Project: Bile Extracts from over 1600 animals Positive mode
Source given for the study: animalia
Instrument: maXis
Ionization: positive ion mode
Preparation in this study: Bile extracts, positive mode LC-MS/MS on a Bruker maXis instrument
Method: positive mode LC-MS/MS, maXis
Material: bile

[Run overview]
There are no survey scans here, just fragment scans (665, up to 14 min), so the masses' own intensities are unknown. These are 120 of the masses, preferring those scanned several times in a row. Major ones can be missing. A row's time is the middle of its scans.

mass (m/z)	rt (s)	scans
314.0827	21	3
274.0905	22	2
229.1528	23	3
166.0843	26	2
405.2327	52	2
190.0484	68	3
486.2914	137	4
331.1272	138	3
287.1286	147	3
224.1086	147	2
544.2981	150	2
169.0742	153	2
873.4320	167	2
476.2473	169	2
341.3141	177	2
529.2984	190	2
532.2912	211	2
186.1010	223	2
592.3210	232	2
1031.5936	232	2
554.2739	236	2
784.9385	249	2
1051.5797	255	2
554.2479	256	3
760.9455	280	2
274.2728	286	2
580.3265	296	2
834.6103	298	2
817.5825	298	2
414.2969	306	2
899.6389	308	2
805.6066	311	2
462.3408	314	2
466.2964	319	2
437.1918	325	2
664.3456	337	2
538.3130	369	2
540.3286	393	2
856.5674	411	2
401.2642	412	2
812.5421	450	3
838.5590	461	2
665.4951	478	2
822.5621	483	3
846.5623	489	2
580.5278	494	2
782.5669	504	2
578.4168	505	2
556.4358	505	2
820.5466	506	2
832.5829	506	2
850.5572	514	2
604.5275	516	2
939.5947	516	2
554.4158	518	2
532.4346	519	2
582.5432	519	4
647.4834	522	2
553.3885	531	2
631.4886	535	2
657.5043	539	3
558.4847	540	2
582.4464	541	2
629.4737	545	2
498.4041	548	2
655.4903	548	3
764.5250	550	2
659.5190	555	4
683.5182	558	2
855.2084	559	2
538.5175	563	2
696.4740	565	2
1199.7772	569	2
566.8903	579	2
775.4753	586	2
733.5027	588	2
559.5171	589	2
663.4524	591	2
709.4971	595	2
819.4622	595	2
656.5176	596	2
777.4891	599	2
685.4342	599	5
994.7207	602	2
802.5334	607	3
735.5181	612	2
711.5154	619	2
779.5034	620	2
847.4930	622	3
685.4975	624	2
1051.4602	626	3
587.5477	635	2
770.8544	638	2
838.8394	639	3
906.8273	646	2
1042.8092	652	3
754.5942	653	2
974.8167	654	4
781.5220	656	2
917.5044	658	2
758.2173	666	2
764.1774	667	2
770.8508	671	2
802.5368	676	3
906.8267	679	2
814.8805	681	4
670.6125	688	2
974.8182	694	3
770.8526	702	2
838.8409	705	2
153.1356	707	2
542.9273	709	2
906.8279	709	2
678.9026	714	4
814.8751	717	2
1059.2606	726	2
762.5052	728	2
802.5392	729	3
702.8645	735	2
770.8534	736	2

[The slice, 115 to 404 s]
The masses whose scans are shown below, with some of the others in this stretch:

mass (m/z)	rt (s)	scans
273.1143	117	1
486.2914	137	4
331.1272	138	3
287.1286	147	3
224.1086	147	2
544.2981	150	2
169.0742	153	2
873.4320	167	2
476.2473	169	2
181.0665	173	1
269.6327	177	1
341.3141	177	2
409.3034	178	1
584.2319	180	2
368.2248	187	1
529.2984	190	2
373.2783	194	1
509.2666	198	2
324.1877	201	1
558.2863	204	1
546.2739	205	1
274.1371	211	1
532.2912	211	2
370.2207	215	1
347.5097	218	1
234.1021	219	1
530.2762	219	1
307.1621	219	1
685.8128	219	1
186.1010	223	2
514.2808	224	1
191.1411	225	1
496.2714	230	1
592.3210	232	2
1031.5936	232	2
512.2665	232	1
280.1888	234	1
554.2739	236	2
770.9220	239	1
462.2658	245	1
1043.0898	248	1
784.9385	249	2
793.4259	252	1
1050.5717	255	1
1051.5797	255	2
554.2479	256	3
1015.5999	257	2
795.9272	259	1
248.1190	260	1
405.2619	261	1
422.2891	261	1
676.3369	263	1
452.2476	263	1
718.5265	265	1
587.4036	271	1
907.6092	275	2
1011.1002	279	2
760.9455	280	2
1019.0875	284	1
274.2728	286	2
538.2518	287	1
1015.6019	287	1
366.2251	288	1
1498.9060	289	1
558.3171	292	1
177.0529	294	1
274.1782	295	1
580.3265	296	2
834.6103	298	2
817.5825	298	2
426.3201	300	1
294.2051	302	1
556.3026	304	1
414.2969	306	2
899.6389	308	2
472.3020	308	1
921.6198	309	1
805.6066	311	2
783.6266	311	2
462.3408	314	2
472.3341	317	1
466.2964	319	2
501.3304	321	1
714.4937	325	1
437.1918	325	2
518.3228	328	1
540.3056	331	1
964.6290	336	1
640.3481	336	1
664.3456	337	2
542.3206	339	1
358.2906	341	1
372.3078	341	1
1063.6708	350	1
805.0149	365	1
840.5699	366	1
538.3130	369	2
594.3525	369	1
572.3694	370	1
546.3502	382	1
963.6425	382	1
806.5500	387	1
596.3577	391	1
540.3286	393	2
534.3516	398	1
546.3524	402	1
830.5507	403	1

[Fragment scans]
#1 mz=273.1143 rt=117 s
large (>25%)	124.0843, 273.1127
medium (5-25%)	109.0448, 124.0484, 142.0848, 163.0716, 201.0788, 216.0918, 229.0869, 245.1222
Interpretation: Best ion formula, uncertain: C14H14FN4O+.
Peak formulas, by exact mass:
- 109.0448 C7H6F+
- 201.0788 C10H9N4O+ (loss of C4H5F)
- 216.0918 C12H11FN3+ (loss of C2H3NO)
- 229.0869 C12H10FN4+ (loss of C2H4O)
- 245.1222 C13H14FN4+ (loss of CO)
- 273.1127 C14H14FN4O+ (precursor)
Structure candidates for C14H13FN4O [M+H]+, most likely first:
- Cc1nn(C)c2c1C(c1ccccc1F)=NCC(=O)N2 48%
- other 52%

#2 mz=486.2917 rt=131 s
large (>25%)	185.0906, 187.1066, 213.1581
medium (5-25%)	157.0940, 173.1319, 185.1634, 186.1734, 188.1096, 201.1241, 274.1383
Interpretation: C22H40N5O7+; most likely C22H39N5O7 as [M+H]+. No structure assigned. Likely class: Polypeptides.
Peak formulas, by exact mass:
- 173.1319 C13H17+
- 185.0906 C8H13N2O3+
- 185.1634 C10H21N2O+
- 187.1066 C8H15N2O3+
- 201.1241 C9H17N2O3+

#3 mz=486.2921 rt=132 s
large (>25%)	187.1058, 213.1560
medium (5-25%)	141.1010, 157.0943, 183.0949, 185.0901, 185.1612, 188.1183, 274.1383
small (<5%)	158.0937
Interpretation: C22H40N5O7+; most likely C22H39N5O7 as [M+H]+. No structure assigned. Likely class: Polypeptides.
Peak formulas, by exact mass:
- 141.1010 C7H13N2O+
- 188.1183 C11H14N3+

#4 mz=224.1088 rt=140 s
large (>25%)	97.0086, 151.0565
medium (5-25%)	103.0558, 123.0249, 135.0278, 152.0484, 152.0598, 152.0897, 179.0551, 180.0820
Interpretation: The ion is C12H18NOS+.
Peak formulas, by exact mass:
- 123.0249 C7H7S+
- 135.0278 C8H7S+ (loss of C4H11NO)
- 151.0565 C9H11S+ (loss of C3H7NO)
- 180.0820 C10H14NS+ (loss of C2H4O)

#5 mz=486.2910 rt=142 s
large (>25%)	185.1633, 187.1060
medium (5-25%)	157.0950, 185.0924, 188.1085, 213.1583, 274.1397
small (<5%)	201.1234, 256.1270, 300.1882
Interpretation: C22H40N5O7+; most likely C22H39N5O7 as [M+H]+. No structure assigned. Likely class: Polypeptides.
Peak formulas, by exact mass:
- 185.0924 C8H13N2O3+
- 201.1234 C9H17N2O3+
- 213.1583 C11H21N2O2+
- 274.1397 C11H20N3O5+

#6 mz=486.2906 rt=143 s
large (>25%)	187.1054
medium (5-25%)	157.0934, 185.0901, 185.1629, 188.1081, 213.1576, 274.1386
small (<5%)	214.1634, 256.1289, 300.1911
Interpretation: C22H40N5O7+; most likely C22H39N5O7 as [M+H]+. No structure assigned. Likely class: Polypeptides.
Peak formulas, by exact mass:
- 256.1289 C11H18N3O4+
- 274.1386 C11H20N3O5+

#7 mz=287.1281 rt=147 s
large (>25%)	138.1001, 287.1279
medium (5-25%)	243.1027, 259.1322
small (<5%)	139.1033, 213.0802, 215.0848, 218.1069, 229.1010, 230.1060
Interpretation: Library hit: Zolazepam; C15H15FN4O; [M+H]+; c1cccc(F)c1C1=NCC(=O)N(C)c2c1c(C)nn2C.
Peak formulas, by exact mass:
- 213.0802 C13H10FN2+ (loss of C2H6N2O)
- 218.1069 C12H13FN3+ (loss of C3H3NO)
- 230.1060 C13H13FN3+ (loss of C2H3NO)
- 243.1027 C13H12FN4+ (loss of C2H4O)
- 259.1322 C14H16FN4+ (loss of CO)
- 287.1279 C15H16FN4O+ (precursor)

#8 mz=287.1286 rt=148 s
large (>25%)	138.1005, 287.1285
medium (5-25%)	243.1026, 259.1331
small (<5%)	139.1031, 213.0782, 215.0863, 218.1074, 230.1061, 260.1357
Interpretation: C15H15FN4O, seen as [M+H]+. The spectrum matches Zolazepam, Cc1nn(C)c2c1C(c1ccccc1F)=NCC(=O)N2C (MSI level 2).
Peak formulas, by exact mass:
- 138.1005 C7H12N3+
- 213.0782 C11H9N4O+ (loss of C4H7F)
- 218.1074 C12H13FN3+ (loss of C3H3NO)
- 230.1061 C13H13FN3+ (loss of C2H3NO)
- 243.1026 C13H12FN4+ (loss of C2H4O)
- 259.1331 C14H16FN4+ (loss of CO)
- 287.1285 C15H16FN4O+ (precursor)

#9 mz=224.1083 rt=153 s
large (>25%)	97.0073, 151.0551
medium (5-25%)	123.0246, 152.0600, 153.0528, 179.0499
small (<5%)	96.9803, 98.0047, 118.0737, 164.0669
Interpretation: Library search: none. Tentative formulas, best first: C12H15FNO2+ 0.32.

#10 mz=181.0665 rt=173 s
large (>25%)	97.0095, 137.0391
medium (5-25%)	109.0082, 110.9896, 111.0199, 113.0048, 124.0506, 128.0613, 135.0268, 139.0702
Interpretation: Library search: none. Tentative formulas, best first: C10H13OS+ 0.11. Precursor loses C5H8 to 113.0048.

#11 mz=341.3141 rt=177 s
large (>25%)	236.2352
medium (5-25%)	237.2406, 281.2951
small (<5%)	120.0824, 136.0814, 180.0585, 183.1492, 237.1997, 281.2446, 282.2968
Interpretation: Best ion formula, uncertain: C20H41N2O2+.
Peak formulas, by exact mass:
- 236.2352 C16H30N+
- 281.2951 C18H37N2+ (loss of C2H4O2)

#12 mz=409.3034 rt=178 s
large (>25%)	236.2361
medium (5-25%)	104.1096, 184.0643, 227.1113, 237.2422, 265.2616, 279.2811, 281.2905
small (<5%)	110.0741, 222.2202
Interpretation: Best ion formula, uncertain: C21H42N2NaO4+. This ion alone may not settle the call.
Peak formulas, by exact mass:
- 279.2811 C18H35N2+

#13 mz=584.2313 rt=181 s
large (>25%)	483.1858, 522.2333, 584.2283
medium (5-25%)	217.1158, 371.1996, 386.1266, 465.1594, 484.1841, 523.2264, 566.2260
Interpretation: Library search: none. No confident formula. Precursor loses H2O to 566.2260.

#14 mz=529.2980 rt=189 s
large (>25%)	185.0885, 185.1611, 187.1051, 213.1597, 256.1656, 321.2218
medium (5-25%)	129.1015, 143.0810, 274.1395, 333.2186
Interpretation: Best ion formula, uncertain: C26H45N2O7S+. This scan alone may not settle the call.
Peak formulas, by exact mass:
- 129.1015 C6H13N2O+
- 143.0810 C6H11N2O2+
- 213.1597 C11H21N2O2+

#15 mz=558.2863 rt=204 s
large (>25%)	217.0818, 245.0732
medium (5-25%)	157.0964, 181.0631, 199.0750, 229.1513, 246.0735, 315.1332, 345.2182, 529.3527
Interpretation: Best ion formula, uncertain: C26H41N5NaO7+. This ion alone may not settle the call.
Peak formulas, by exact mass:
- 157.0964 C7H13N2O2+
- 199.0750 C13H11O2+
- 229.1513 C9H22N2NaO3+

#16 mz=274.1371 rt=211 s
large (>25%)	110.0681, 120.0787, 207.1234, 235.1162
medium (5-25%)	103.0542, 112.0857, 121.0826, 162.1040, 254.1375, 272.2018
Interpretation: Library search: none. No confident formula. Precursor loses C6H10O5 to 112.0857.

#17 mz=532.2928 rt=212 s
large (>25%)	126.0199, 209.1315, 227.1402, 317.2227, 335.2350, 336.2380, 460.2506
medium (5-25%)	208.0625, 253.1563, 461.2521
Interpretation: C26H46NO8S+; most likely C26H45NO8S as [M+H]+. No structure assigned. Likely class: Steroids and steroid derivatives.
Peak formulas, by exact mass:
- 209.1315 C16H17+
- 227.1402 C16H19O+
- 253.1563 C18H21O+
- 317.2227 C24H29+
- 335.2350 C24H31O+
- 460.2506 C26H38NO4S+
Structure candidates for C26H45NO8S [M+H]+, most likely first:
- CC(CCC(=O)NCCS(=O)(=O)O)C1CCC2(O)C3C(O)CC4CC(O)CC(O)C4(C)C3CCC12C 4%
- CC(CCC(=O)NCCS(=O)(=O)O)C1CCC2C3C(O)C(O)C4CC(O)CCC4(C)C3CC(O)C12C (in silico) 3%
- CC(CCC(=O)NCCS(=O)(=O)O)C1CCC2C3C(O)CC4CC(O)CC(O)C4(C)C3CC(O)C12C (in silico) 3%
- other 90%

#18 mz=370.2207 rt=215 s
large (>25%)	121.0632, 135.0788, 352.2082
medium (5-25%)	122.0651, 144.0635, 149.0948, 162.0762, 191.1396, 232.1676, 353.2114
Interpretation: C19H32NO6+; most likely C19H31NO6 as [M+H]+. No structure assigned.
Peak formulas, by exact mass:
- 121.0632 C8H9O+
- 135.0788 C9H11O+
- 144.0635 C6H10NO3+
- 149.0948 C10H13O+
- 162.0762 C6H12NO4+
- 232.1676 C15H22NO+
- 352.2082 C19H30NO5+ (loss of H2O)

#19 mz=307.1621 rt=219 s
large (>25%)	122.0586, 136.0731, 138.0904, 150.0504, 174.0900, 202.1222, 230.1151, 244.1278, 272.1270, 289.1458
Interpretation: The ion is C16H23N2O4+.
Peak formulas, by exact mass:
- 122.0586 C7H8NO+
- 138.0904 C8H12NO+
- 174.0900 C11H12NO+
- 202.1222 C13H16NO+
- 230.1151 C14H16NO2+ (loss of C2H7NO2)
- 272.1270 C16H18NO3+ (loss of H2O + NH3)

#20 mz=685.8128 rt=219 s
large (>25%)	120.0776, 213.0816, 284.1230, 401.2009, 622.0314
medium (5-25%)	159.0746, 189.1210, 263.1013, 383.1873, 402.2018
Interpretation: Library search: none. No confident formula.

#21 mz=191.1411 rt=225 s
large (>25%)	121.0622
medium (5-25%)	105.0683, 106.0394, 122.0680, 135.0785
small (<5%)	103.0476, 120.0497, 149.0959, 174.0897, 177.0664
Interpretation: Best ion formula, uncertain: C13H19O+. Possibly formed in the source. Some main peaks are unassigned, so the spectrum may be mixed.

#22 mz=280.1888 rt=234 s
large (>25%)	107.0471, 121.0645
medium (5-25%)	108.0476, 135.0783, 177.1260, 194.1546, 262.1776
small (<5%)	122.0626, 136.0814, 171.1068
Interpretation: The ion is C16H26NO3+.
Peak formulas, by exact mass:
- 107.0471 C7H7O+
- 121.0645 C8H9O+
- 135.0783 C9H11O+
- 177.1260 C12H17O+
- 194.1546 C12H20NO+ (loss of C4H6O2)
- 262.1776 C16H24NO2+ (loss of H2O)

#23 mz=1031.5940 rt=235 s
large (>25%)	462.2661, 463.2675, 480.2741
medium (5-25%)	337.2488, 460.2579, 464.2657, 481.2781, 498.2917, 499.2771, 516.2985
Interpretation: The ion is C52H91N2O14S2+. Likely class: Steroids and steroid derivatives.

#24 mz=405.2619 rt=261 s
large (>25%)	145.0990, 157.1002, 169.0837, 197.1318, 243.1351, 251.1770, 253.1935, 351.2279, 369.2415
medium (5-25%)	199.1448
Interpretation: The ion is C24H37O5+. Likely class: Steroids and steroid derivatives.
Peak formulas, by exact mass:
- 157.1002 C12H13+
- 169.0837 C9H13O3+
- 197.1318 C15H17+
- 243.1351 C16H19O2+
- 253.1935 C19H25+
- 351.2279 C24H31O2+ (loss of 3 H2O)
- 369.2415 C24H33O3+ (loss of 2 H2O)

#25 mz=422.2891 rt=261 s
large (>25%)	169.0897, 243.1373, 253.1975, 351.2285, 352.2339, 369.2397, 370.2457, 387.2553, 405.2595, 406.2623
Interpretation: The ion is C24H40NO5+. Likely class: Steroids and steroid derivatives.
Peak formulas, by exact mass:
- 351.2285 C24H31O2+
- 369.2397 C24H33O3+ (loss of 2 H2O + NH3)
- 387.2553 C24H35O4+ (loss of H2O + NH3)
- 405.2595 C24H37O5+ (loss of NH3)

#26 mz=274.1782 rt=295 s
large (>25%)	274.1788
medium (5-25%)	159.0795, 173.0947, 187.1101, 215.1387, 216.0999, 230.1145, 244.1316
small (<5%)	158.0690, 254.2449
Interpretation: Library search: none. Tentative formulas, best first: C17H24NO2+ 0.71. The first would be C17H23NO2 as [M+H]+. Assuming C17H24NO2+: fragment formulas: 244.1316 C15H18NO2+, 230.1145 C14H16NO2+, 216.0999 C13H14NO2+, 187.1101 C13H15O+, 173.0947 C12H13O+, 159.0795 C11H11O+.

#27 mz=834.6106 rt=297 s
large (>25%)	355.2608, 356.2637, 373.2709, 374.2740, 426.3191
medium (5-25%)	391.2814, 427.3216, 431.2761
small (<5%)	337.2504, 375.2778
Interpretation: The ion is C48H84NO10+. Likely class: Steroids and steroid derivatives.
Peak formulas, by exact mass:
- 355.2608 C24H35O2+
- 373.2709 C24H37O3+
- 391.2814 C24H39O4+

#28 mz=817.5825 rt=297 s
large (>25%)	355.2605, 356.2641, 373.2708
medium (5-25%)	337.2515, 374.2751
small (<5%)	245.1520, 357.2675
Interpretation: The ion is C48H81O10+. Likely class: Steroids and steroid derivatives.
Peak formulas, by exact mass:
- 337.2515 C24H33O+
- 355.2605 C24H35O2+
- 373.2708 C24H37O3+

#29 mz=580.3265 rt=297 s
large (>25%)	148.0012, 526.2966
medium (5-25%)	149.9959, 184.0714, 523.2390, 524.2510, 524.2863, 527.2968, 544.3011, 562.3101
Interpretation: C29H51NNaO7S+; most likely C29H51NO7S as [M+Na]+. No structure assigned. Likely class: Steroids and steroid derivatives.
Peak formulas, by exact mass:
- 562.3101 C29H49NNaO6S+ (loss of H2O)

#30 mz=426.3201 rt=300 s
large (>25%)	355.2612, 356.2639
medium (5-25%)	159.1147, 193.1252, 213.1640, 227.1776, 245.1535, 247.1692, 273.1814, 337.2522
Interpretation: [M+NH4]+ of C24H40O5: cholic acid, CC(CCC(=O)O)C1CCC2C3C(O)CC4CC(O)CCC4(C)C3CC(O)C12C, or an isomer much like it. Likely class: Steroids and steroid derivatives. This scan alone may not settle the call.
Peak formulas, by exact mass:
- 159.1147 C12H15+
- 213.1640 C16H21+
- 227.1776 C17H23+
- 337.2522 C24H33O+
- 355.2612 C24H35O2+
Structure candidates for C24H40O5 [M+NH4]+, most likely first:
- cholic acid, CC(CCC(=O)O)C1CCC2C3C(O)CC4CC(O)CCC4(C)C3CC(O)C12C 43%
- CC(CCC(=O)O)C1C(O)CC2C3C(O)CC4CCCCC4(C)C3CC(O)C21C 6%
- CC(CCC(=O)O)C1CC(O)C2C3CCC4CC(O)CCC4(C)C3C(O)CC12C 6%
- avicholic acid, CC(CCC(=O)O)C1C(O)CC2C3C(O)CC4CC(O)CCC4(C)C3CCC21C 5%
- 3alpha,12alpha,15alpha-Trihydroxy-5beta-cholan-24-oic Acid, CC(CCC(=O)O)C1CC(O)C2C3CCC4CC(O)CCC4(C)C3CC(O)C12C 3%
- other 37%

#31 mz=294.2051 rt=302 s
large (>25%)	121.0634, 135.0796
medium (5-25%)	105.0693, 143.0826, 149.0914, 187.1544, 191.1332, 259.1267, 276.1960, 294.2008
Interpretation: [M+H]+ of C17H27NO3: Embutramide, CCC(CC)(CNC(=O)CCCO)c1cccc(OC)c1, or an isomer much like it. Likely class: Benzene and substituted derivatives.
Peak formulas, by exact mass:
- 105.0693 C8H9+
- 121.0634 C8H9O+
- 135.0796 C9H11O+
- 276.1960 C17H26NO2+ (loss of H2O)
Structure candidates for C17H27NO3 [M+H]+, most likely first:
- Embutramide, CCC(CC)(CNC(=O)CCCO)c1cccc(OC)c1 45%
- other 55%

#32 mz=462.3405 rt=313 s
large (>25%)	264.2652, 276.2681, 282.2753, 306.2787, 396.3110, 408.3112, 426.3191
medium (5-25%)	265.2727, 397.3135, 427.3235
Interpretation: C24H48NO7+; most likely C24H47NO7 as [M+H]+. No structure assigned.
Peak formulas, by exact mass:
- 264.2652 C18H34N+
- 282.2753 C18H36NO+
- 396.3110 C23H42NO4+
- 408.3112 C24H42NO4+ (loss of 3 H2O)
- 426.3191 C24H44NO5+ (loss of 2 H2O)
Structure candidates for C24H47NO7 [M+H]+, most likely first:
- CCCCCCCCCCCCCC=CC(O)C(CO)NC(C=O)C(O)C(O)C(O)CO (in silico) 7%
- CCCCCCCC(CCCCCC=CC(O)C(N)CO)C1OC(CO)C(O)C(O)C1O 5%
- CCCCCCCCCCCCCC=CC(O)(C(N)CO)C1OC(CO)C(O)C(O)C1O 4%
- other 84%

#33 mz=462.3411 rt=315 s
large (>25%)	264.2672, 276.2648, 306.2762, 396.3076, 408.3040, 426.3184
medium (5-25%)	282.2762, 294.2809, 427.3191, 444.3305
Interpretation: C24H48NO7+; most likely C24H47NO7 as [M+H]+. No structure assigned.
Peak formulas, by exact mass:
- 264.2672 C18H34N+
- 282.2762 C18H36NO+
- 294.2809 C19H36NO+
- 396.3076 C23H42NO4+
- 426.3184 C24H44NO5+ (loss of 2 H2O)
- 444.3305 C24H46NO6+ (loss of H2O)
Structure candidates for C24H47NO7 [M+H]+, most likely first:
- CCCCCCCCCCCCCC=CC(O)C(CO)NC(C=O)C(O)C(O)C(O)CO (in silico) 7%
- CCCCCCCC(CCCCCC=CC(O)C(N)CO)C1OC(CO)C(O)C(O)C1O 5%
- CCCCCCCCCCCCCC=CC(O)(C(N)CO)C1OC(CO)C(O)C(O)C1O 4%
- other 84%

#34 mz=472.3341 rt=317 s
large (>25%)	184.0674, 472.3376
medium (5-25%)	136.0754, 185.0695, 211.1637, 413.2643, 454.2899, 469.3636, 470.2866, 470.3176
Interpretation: Best ion formula, uncertain: C27H47NNaO4+. This ion alone may not settle the call.

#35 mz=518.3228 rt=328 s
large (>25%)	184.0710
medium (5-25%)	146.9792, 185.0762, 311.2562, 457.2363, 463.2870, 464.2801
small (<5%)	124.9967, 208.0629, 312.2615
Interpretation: Likely the lipid LPC 18:3 (C26H48NO7P, [M+H]+).
Peak formulas, by exact mass:
- 311.2562 C19H35O3+
- 464.2801 C22H43NO7P+ (loss of C4H6)

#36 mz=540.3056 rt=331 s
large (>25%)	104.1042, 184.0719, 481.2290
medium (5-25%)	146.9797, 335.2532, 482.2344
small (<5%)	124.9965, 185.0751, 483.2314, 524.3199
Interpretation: Elutes with scan 35, and the two masses fit one molecule, C26H48NO7P, as [M+H]+ there and [M+Na]+ here. So this ion is probably C26H48NNaO7P+.
Peak formulas, by exact mass:
- 481.2290 C23H39NaO7P+ (loss of C3H9N)

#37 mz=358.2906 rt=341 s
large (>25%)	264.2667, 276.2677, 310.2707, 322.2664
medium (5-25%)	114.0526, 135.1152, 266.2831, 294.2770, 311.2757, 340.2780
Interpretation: Best ion formula, uncertain: C20H40NO4+. This scan alone may not settle the call.
Peak formulas, by exact mass:
- 135.1152 C10H15+
- 264.2667 C18H34N+ (loss of C2H6O4)
- 266.2831 C18H36N+ (loss of C2H4O4)
- 276.2677 C19H34N+
- 294.2770 C19H36NO+ (loss of CH2O2 + H2O)
- 310.2707 C19H36NO2+ (loss of CH4O2)

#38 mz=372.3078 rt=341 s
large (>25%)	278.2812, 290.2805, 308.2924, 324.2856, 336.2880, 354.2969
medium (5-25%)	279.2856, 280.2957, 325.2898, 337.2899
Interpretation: The ion is C21H42NO4+.
Peak formulas, by exact mass:
- 278.2812 C19H36N+ (loss of C2H6O4)
- 290.2805 C20H36N+
- 308.2924 C20H38NO+ (loss of CH2O2 + H2O)
- 324.2856 C20H38NO2+ (loss of CH4O2)
- 336.2880 C21H38NO2+ (loss of 2 H2O)
- 354.2969 C21H40NO3+ (loss of H2O)

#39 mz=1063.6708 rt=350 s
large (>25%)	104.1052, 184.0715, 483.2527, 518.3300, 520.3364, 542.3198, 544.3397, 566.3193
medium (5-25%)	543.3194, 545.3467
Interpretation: Best ion formula, uncertain: C52H100N2NaO14P2+. What was isolated is the M+2 isotope of that ion.

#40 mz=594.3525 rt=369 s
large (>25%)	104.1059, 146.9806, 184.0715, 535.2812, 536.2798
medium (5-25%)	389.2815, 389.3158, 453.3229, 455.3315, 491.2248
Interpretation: Likely the lipid LPC 22:4 (C30H54NO7P, [M+Na]+).
Peak formulas, by exact mass:
- 104.1059 C5H14NO+
- 146.9806 C2H5NaO4P+
- 535.2812 C27H45NaO7P+ (loss of C3H9N)
- 536.2798 C26H44NNaO7P+ (loss of C4H10)

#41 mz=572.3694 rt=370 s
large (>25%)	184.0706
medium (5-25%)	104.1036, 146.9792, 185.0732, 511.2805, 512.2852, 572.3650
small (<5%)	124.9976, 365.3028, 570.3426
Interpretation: Elutes with scan 40, and together they fit one molecule, C30H54NO7P, as [M+Na]+ there and [M+H]+ here. The ion is then C30H55NO7P+.

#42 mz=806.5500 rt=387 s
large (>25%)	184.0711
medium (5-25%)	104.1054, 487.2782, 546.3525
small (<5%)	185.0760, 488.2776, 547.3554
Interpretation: Best ion formula, uncertain: C42H81NO11P+. Likely class: Glycerophospholipids.
Peak formulas, by exact mass:
- 104.1054 C5H14NO+
- 487.2782 C25H44O7P+
- 488.2776 C24H43NO7P+
- 546.3525 C28H53NO7P+

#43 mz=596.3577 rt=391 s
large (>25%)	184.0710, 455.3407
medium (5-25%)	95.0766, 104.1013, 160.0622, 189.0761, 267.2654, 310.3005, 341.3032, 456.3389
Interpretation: Best ion formula, uncertain: C28H55NO10P+. This scan alone may not settle the call.
Peak formulas, by exact mass:
- 189.0761 C8H13O5+
- 267.2654 C18H35O+
- 341.3032 C21H41O3+
- 455.3407 C26H47O6+
- 456.3389 C22H51NO6P+

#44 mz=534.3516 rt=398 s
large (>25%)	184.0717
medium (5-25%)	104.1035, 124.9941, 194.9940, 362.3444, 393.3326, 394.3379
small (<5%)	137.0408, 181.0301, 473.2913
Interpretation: Best ion formula, uncertain: C27H53NO7P+.
Peak formulas, by exact mass:
- 362.3444 C24H44NO+
- 393.3326 C25H45O3+

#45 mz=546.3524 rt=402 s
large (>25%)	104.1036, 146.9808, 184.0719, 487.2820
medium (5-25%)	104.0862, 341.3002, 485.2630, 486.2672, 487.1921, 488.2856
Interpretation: The ion is C26H54NNaO7P+. Likely class: Glycerophospholipids.
Peak formulas, by exact mass:
- 146.9808 C2H5NaO4P+
- 487.2820 C23H45NaO7P+ (loss of C3H9N)

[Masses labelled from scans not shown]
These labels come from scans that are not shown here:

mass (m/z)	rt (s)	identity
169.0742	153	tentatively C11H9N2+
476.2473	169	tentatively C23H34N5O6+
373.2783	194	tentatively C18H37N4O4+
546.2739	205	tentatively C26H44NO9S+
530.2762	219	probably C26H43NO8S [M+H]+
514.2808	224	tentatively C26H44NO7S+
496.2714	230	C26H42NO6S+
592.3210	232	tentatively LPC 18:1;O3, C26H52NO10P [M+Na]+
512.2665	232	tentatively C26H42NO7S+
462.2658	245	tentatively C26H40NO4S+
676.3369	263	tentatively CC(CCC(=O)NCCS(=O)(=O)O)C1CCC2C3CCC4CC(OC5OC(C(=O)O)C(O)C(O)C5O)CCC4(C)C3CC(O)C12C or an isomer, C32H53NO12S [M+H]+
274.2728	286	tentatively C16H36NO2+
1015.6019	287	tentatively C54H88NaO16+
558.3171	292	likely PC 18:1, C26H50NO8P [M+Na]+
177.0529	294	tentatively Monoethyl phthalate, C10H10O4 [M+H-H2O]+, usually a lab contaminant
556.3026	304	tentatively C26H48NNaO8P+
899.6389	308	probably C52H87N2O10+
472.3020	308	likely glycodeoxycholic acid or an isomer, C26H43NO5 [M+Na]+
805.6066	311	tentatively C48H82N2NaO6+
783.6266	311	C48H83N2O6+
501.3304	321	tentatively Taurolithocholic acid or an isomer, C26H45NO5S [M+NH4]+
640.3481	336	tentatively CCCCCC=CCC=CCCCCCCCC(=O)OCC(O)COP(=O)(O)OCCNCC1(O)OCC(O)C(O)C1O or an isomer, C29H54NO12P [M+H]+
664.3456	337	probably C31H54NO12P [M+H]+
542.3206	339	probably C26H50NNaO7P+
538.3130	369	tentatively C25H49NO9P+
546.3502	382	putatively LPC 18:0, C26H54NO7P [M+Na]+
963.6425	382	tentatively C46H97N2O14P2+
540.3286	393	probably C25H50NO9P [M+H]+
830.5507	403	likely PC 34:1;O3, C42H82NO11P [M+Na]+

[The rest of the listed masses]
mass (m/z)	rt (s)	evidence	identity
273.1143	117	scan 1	tentatively C14H14FN4O+
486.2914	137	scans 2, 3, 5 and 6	probably C22H39N5O7 [M+H]+
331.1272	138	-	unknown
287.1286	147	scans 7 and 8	putatively Zolazepam, C15H15FN4O [M+H]+
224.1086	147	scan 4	C12H18NOS+
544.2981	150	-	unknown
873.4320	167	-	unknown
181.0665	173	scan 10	unknown
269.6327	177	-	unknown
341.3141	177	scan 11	tentatively C20H41N2O2+
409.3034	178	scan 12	tentatively C21H42N2NaO4+
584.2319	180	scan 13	unknown
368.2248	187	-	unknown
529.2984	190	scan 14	tentatively C26H45N2O7S+
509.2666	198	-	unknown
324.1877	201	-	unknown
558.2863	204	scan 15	tentatively C26H41N5NaO7+
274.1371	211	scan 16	unknown
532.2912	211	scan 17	probably C26H45NO8S [M+H]+
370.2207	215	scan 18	probably C19H31NO6 [M+H]+
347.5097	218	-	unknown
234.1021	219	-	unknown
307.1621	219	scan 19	C16H23N2O4+
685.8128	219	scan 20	unknown
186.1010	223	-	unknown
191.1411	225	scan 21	tentatively C13H19O+ (the spectrum may be mixed)
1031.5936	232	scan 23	C52H91N2O14S2+
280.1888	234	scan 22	C16H26NO3+
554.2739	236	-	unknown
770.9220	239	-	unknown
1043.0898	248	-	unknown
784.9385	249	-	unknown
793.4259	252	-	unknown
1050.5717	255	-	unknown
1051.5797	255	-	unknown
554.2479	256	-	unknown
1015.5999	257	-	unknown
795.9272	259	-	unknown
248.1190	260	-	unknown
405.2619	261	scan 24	C24H37O5+
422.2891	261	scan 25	C24H40NO5+
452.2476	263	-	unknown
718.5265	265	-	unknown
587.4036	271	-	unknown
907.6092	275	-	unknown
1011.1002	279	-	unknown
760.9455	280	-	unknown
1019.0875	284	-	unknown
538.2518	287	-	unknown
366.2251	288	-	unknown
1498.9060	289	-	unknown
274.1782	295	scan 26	unknown
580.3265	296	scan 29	probably C29H51NO7S [M+Na]+
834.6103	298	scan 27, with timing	probably [2M+NH4]+ of the molecule that gives 426.3201 (likely cholic acid or an isomer)
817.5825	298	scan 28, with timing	probably [2M+H]+ of the molecule that gives 426.3201 (likely cholic acid or an isomer)
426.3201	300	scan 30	likely cholic acid or an isomer, C24H40O5 [M+NH4]+
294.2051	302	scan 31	Embutramide or an isomer, C17H27NO3 [M+H]+
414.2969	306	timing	probably [M+H-2H2O]+ of the molecule that gives 472.3020 (likely glycodeoxycholic acid or an isomer)
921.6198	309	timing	probably [2M+Na]+ of the molecule that gives 472.3020 (likely glycodeoxycholic acid or an isomer)
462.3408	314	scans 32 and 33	probably C24H47NO7 [M+H]+
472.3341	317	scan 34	tentatively C27H47NNaO4+
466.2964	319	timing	probably [M+H-H2O]+ of the molecule that gives 501.3304 (tentatively Taurolithocholic acid or an isomer)
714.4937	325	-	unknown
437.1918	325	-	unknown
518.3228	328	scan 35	likely LPC 18:3, C26H48NO7P [M+H]+
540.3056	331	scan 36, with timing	probably [M+Na]+ of the molecule that gives 518.3228 (likely LPC 18:3)
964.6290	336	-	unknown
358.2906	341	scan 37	tentatively C20H40NO4+
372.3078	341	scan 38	C21H42NO4+
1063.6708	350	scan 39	perhaps an isotope peak of C52H100N2NaO14P2+
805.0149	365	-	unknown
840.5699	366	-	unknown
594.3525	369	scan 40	likely LPC 22:4, C30H54NO7P [M+Na]+
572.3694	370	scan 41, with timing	probably [M+H]+ of the molecule that gives 594.3525 (likely LPC 22:4)
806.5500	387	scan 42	tentatively C42H81NO11P+
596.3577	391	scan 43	tentatively C28H55NO10P+
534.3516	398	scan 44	tentatively C27H53NO7P+
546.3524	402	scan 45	C26H54NNaO7P+

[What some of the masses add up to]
- At 300 s, 3 masses probably come from one molecule, likely cholic acid or an isomer (C24H40O5): 426.3201 [M+NH4]+, 817.5825 [2M+H]+ and 834.6103 [2M+NH4]+.
- At 308 s, 3 masses probably come from one molecule, likely glycodeoxycholic acid or an isomer (C26H43NO5): 472.3020 [M+Na]+, 414.2969 [M+H-2H2O]+ and 921.6198 [2M+Na]+.
- At 321 s, 2 masses probably come from one molecule, tentatively Taurolithocholic acid or an isomer (C26H45NO5S): 501.3304 [M+NH4]+ and 466.2964 [M+H-H2O]+.
- At 328 s, 2 masses probably come from one molecule, likely LPC 18:3 (C26H48NO7P): 518.3228 [M+H]+ and 540.3056 [M+Na]+.
- At 369 s, 2 masses probably come from one molecule, likely LPC 22:4 (C30H54NO7P): 594.3525 [M+Na]+ and 572.3694 [M+H]+.